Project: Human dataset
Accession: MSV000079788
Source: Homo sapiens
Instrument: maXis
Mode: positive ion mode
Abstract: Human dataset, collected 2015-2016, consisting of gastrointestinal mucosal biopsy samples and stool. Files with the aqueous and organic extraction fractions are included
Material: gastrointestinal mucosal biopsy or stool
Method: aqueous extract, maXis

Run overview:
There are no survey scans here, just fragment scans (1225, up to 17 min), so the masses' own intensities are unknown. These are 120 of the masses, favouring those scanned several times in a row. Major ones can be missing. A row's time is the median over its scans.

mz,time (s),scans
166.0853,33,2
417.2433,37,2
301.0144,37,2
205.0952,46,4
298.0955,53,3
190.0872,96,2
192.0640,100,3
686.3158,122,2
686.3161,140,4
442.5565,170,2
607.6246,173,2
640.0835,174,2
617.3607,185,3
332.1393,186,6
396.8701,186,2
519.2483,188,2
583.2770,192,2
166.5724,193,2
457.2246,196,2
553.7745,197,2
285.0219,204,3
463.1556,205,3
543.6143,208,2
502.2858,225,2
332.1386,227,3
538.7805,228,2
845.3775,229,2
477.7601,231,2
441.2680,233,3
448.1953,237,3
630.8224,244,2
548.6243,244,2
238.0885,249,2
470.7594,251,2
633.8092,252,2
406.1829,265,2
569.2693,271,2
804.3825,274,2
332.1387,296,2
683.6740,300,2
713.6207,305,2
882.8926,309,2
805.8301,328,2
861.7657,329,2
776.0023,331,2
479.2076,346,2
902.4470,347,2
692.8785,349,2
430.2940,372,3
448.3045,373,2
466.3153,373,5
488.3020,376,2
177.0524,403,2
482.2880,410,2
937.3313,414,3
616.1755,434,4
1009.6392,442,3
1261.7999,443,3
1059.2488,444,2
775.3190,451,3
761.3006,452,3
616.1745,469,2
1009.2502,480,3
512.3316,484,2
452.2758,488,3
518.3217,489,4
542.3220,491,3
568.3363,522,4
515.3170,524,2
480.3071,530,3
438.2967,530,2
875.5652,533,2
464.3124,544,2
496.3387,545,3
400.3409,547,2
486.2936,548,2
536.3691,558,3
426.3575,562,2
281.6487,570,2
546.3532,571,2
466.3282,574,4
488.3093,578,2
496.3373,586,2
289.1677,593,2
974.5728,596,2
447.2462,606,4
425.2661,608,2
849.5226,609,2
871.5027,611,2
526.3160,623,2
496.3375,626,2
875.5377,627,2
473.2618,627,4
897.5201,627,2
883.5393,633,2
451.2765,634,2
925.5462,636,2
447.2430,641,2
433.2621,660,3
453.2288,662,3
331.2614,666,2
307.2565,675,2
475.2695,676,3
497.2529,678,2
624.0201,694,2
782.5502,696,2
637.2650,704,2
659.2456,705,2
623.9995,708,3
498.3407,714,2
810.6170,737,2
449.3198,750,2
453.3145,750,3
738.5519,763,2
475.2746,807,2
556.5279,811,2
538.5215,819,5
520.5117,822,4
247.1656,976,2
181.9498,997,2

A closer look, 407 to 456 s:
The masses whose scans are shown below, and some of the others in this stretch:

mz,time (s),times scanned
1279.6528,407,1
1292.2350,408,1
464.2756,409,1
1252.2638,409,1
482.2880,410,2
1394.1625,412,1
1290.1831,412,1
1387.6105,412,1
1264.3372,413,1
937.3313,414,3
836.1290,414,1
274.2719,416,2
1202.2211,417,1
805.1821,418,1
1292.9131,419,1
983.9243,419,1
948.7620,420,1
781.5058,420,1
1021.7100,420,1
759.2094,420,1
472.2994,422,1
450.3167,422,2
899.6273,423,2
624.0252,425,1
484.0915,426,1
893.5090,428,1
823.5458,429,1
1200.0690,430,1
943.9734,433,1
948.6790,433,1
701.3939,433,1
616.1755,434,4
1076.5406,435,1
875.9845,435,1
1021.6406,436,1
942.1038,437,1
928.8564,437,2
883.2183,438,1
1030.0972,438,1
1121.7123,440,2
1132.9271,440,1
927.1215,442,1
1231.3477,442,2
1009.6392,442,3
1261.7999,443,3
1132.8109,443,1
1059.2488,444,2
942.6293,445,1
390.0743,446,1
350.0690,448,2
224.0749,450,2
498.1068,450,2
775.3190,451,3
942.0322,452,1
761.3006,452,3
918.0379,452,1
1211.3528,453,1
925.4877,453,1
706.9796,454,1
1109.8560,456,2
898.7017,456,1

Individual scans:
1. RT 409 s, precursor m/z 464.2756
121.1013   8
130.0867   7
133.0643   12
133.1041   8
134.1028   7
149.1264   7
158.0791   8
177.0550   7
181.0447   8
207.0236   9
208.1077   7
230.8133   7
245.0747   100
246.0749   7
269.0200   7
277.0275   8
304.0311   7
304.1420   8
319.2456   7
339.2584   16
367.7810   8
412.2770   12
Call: Low-mass fragments fit 149.1264 C6H17N2O2+, 130.0867 C6H12NO2+, 121.1013 C9H13+. No formula scored well. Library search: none.

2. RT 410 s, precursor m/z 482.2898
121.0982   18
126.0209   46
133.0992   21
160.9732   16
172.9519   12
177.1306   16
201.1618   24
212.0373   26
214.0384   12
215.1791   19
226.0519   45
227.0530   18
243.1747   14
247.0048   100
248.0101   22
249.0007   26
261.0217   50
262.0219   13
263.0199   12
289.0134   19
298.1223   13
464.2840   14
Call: Candidate ion formulas, none certain: C26H44NO5S+, score 0.39. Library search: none.

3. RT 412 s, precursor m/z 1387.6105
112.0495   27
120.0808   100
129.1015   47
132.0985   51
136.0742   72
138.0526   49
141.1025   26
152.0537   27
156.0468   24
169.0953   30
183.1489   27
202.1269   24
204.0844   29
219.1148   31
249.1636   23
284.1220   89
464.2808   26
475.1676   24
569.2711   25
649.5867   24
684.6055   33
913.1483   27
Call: Low-mass fragments fit 141.1025 C7H13N2O+. No formula scored well. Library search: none.

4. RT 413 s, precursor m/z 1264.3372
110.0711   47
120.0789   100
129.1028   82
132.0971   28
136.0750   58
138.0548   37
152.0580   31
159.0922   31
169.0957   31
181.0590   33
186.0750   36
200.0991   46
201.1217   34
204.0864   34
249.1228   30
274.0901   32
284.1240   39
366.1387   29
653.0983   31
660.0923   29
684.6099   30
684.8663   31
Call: No formula scored well. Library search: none.

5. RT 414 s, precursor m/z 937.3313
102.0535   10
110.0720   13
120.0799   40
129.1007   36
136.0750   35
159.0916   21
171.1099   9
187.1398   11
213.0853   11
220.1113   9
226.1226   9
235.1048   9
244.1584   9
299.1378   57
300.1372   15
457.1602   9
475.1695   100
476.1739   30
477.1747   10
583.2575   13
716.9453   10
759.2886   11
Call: Low-mass fragments fit 102.0535 C4H8NO2+. No formula scored well. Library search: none.

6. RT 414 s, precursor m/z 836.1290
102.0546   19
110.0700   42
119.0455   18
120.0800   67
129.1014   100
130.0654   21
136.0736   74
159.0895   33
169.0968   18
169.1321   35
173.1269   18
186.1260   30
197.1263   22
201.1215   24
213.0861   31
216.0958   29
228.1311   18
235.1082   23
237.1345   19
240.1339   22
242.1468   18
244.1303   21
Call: Low-mass fragments fit 102.0546 C4H8NO2+. No formula scored well. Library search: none.

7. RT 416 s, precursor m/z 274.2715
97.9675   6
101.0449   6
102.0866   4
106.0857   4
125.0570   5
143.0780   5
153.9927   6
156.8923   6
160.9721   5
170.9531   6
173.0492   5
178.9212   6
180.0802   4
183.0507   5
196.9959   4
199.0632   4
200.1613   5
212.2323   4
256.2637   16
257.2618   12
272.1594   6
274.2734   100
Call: Ion formula probably C16H36NO2+. This scan alone may not settle the call.

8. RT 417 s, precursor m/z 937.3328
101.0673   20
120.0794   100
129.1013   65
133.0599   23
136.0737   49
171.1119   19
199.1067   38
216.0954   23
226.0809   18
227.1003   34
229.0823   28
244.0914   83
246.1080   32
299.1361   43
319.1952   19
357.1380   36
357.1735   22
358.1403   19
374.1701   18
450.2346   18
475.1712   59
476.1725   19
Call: No formula scored well. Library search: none.

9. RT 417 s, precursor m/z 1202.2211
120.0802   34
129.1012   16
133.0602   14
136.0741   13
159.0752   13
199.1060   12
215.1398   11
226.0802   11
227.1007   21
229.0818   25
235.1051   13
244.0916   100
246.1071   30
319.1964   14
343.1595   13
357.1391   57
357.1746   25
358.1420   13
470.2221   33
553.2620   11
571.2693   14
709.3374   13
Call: No formula scored well. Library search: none.

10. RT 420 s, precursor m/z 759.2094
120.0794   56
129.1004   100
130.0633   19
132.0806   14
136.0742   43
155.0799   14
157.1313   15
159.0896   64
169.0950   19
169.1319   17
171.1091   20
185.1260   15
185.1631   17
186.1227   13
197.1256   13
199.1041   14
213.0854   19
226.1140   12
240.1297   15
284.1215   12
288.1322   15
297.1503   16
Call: Low-mass fragments fit 132.0806 C9H10N+. No formula scored well. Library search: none.

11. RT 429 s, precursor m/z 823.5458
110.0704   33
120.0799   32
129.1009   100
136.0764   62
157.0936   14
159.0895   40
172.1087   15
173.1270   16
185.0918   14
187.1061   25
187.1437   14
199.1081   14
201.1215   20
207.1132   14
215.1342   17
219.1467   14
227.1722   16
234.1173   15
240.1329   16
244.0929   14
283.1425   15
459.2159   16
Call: No formula scored well. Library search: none.

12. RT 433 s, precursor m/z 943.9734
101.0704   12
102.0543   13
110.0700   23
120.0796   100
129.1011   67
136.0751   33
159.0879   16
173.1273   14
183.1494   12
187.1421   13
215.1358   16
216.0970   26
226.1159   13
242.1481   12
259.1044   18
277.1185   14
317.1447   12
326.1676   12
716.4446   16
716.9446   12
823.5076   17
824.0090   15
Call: Low-mass fragments fit 102.0543 C4H8NO2+, 101.0704 C4H9N2O+. No formula scored well. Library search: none.

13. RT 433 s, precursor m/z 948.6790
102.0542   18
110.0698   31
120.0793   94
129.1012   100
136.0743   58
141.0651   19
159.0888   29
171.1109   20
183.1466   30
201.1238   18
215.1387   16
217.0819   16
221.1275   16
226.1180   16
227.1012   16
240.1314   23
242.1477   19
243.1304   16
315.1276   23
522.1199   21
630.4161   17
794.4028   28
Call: Ion formula probably C46H100N3O12P2+. This ion alone may not settle the call. Confidence 0.83.
Peak formulas, by exact mass:
102.0542: C4H8NO2+
110.0698: C5H8N3+
136.0743: C8H10NO+
171.1109: C8H15N2O2+
183.1466: C10H19N2O+
201.1238: C9H17N2O3+
215.1387: C10H19N2O3+
240.1314: C11H18N3O3+

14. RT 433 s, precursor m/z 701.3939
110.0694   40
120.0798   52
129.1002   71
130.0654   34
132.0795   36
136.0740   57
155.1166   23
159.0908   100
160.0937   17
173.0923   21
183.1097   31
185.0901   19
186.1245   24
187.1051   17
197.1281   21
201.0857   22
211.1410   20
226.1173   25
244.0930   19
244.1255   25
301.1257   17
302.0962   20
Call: No formula scored well. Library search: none.

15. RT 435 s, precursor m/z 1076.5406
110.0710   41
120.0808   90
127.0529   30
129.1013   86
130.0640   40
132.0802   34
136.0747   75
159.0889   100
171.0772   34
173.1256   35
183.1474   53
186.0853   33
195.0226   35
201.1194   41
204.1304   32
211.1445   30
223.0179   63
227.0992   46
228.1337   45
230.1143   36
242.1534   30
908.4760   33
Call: Low-mass fragments fit 132.0802 C9H10N+. No formula scored well. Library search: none.

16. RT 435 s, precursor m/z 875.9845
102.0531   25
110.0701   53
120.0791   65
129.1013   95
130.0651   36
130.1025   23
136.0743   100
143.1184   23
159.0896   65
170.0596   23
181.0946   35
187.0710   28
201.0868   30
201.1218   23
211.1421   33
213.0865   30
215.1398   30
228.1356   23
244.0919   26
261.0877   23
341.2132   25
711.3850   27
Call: Low-mass fragments fit 143.1184 C7H15N2O+, 130.0651 C9H8N+, 102.0531 C4H8NO2+. Often a marker: 130.0651 (indole methylene); isomers are possible. No formula scored well. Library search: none.

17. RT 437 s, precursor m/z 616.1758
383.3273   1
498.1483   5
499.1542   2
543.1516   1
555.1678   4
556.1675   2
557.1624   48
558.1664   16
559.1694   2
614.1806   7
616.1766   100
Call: Candidate ion formulas, none certain: C28H30N3O13+, score 0.21. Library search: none.

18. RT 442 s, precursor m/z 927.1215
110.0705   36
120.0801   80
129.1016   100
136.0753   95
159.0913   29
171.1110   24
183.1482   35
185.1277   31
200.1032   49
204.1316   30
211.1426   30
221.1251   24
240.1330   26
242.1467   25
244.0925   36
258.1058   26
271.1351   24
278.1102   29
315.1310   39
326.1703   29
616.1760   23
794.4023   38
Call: No formula scored well. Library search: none.

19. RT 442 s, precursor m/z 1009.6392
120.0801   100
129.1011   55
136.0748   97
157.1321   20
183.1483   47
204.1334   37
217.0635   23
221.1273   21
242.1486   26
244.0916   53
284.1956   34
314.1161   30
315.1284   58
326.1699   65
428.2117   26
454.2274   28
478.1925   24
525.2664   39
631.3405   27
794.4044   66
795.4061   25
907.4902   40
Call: No formula scored well. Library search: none.

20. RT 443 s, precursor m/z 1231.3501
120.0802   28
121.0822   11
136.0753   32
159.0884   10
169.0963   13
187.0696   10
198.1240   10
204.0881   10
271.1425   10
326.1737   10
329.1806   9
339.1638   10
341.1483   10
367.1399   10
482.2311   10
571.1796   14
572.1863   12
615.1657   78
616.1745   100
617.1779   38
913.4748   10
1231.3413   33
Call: No formula scored well. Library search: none.

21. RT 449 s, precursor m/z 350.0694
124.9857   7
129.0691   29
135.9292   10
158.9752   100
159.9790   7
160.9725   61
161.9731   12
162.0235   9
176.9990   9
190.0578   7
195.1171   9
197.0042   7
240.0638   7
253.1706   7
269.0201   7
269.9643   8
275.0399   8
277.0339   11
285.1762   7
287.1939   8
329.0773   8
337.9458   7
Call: Ion formula probably C18H18Cl2NO2+. Confidence 0.54.
Peak formulas, by exact mass:
129.0691: C10H9+
158.9752: C7H5Cl2+
195.1171: C15H15+

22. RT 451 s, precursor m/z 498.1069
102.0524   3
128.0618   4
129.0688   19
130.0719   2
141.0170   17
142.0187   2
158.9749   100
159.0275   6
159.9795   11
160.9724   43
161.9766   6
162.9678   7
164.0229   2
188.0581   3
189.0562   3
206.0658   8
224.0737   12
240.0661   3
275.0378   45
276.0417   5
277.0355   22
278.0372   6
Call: Ion formula probably C23H26Cl2NO7+. Confidence 0.59.
Peak formulas, by exact mass:
129.0688: C10H9+
141.0170: C6H5O4+
158.9749: C7H5Cl2+
159.0275: C6H7O5+
206.0658: C7H12NO6+
224.0737: C7H14NO7+
275.0378: C16H13Cl2+
277.0355: C12H15Cl2O3+
Candidates for C23H25Cl2NO7 [M+H]+, with the chance of each:
CN(OC1OC(C(=O)O)C(O)C(O)C1O)C1CCC(c2ccc(Cl)c(Cl)c2)c2ccccc21, p=0.09
CON(C1CCC(c2ccc(Cl)c(Cl)c2)c2ccccc21)C1OC(C(=O)O)C(O)C(O)C1O (in silico), p=0.07
none of these, p=0.84

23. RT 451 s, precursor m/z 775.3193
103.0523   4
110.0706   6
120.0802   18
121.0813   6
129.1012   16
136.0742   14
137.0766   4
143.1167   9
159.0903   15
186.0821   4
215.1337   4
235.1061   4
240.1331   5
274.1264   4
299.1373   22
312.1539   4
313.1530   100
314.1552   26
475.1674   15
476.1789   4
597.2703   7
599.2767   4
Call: Ion formula probably C40H47N4O12+. This scan alone may not settle the call. Confidence 0.64.
Peak formulas, by exact mass:
110.0706: C5H8N3+
136.0742: C8H10NO+
143.1167: C7H15N2O+
159.0903: C10H11N2+
235.1061: C12H15N2O3+
240.1331: C11H18N3O3+
299.1373: C17H19N2O3+
313.1530: C18H21N2O3+

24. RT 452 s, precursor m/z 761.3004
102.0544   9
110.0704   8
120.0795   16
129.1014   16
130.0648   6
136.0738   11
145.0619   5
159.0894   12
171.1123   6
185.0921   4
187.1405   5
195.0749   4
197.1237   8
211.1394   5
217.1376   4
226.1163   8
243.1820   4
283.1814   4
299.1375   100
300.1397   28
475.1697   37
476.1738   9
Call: Ion formula probably C39H45N4O12+. Confidence 0.58.
Peak formulas, by exact mass:
102.0544: C4H8NO2+
110.0704: C5H8N3+
130.0648: C9H8N+
136.0738: C8H10NO+
159.0894: C10H11N2+
171.1123: C8H15N2O2+
185.0921: C8H13N2O3+
195.0749: C9H11N2O3+
197.1237: C5H17N4O4+
211.1394: C6H19N4O4+
226.1163: C10H16N3O3+
283.1814: C18H23N2O+
299.1375: C17H19N2O3+

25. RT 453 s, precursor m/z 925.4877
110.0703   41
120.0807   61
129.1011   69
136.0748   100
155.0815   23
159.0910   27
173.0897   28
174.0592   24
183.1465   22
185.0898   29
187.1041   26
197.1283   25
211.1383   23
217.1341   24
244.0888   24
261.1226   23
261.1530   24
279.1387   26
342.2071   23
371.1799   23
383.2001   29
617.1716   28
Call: No formula scored well. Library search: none.

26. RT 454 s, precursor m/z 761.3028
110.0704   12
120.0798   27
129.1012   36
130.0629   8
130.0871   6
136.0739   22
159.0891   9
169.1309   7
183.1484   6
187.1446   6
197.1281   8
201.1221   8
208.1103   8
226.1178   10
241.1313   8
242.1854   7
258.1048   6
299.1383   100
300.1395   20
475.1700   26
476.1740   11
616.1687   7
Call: Ion formula probably C39H45N4O12+. Confidence 0.56.
Peak formulas, by exact mass:
110.0704: C5H8N3+
130.0629: C9H8N+
136.0739: C8H10NO+
169.1309: C9H17N2O+
183.1484: C10H19N2O+
187.1446: C9H19N2O2+
197.1281: C10H17N2O2+
201.1221: C9H17N2O3+
208.1103: C15H14N+
226.1178: C10H16N3O3+
241.1313: C15H17N2O+
242.1854: C12H24N3O2+

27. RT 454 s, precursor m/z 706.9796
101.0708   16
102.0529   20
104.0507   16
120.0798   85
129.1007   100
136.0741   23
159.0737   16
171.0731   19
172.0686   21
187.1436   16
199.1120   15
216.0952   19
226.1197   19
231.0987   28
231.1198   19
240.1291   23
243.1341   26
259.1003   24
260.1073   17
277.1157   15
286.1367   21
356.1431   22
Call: Low-mass fragments fit 102.0529 C4H8NO2+, 101.0708 C4H9N2O+. No formula scored well. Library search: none.

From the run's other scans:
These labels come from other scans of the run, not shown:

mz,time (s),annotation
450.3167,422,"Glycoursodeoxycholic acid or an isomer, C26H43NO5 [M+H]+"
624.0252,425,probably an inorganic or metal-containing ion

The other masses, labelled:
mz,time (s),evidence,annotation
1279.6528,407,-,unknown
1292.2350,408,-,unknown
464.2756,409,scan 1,unknown
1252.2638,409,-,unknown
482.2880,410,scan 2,unknown
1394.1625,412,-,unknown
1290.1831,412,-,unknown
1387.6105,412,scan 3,unknown
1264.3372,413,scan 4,unknown
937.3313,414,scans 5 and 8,unknown
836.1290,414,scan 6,unknown
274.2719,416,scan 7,tentatively C16H36NO2+
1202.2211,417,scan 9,unknown
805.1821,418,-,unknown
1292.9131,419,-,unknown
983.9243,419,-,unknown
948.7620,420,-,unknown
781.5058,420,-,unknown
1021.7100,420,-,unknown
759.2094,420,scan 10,unknown
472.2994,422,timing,probably [M+Na]+ of the molecule that gives 450.3167 (Glycoursodeoxycholic acid or an isomer)
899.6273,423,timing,probably [2M+H]+ of the molecule that gives 450.3167 (Glycoursodeoxycholic acid or an isomer)
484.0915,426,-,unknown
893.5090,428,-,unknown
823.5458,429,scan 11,unknown
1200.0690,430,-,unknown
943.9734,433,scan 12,unknown
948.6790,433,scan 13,tentatively C46H100N3O12P2+
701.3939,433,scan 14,unknown
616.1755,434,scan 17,unknown
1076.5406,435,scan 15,unknown
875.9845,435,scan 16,unknown
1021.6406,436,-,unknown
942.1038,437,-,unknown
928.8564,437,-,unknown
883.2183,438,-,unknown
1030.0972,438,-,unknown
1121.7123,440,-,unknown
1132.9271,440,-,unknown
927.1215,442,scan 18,unknown
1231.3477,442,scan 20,unknown
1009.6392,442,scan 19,unknown
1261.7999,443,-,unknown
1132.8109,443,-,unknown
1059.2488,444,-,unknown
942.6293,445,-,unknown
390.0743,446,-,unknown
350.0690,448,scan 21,tentatively C18H18Cl2NO2+
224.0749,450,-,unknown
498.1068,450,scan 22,tentatively C23H26Cl2NO7+
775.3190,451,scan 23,tentatively C40H47N4O12+
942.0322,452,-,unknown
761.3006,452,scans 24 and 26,tentatively C39H45N4O12+
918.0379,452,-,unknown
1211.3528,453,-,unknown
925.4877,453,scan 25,unknown
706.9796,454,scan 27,unknown
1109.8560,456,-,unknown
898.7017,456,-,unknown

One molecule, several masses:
- At 422 s, 3 masses probably come from one molecule, Glycoursodeoxycholic acid or an isomer (C26H43NO5): 450.3167 [M+H]+, 472.2994 [M+Na]+ and 899.6273 [2M+H]+.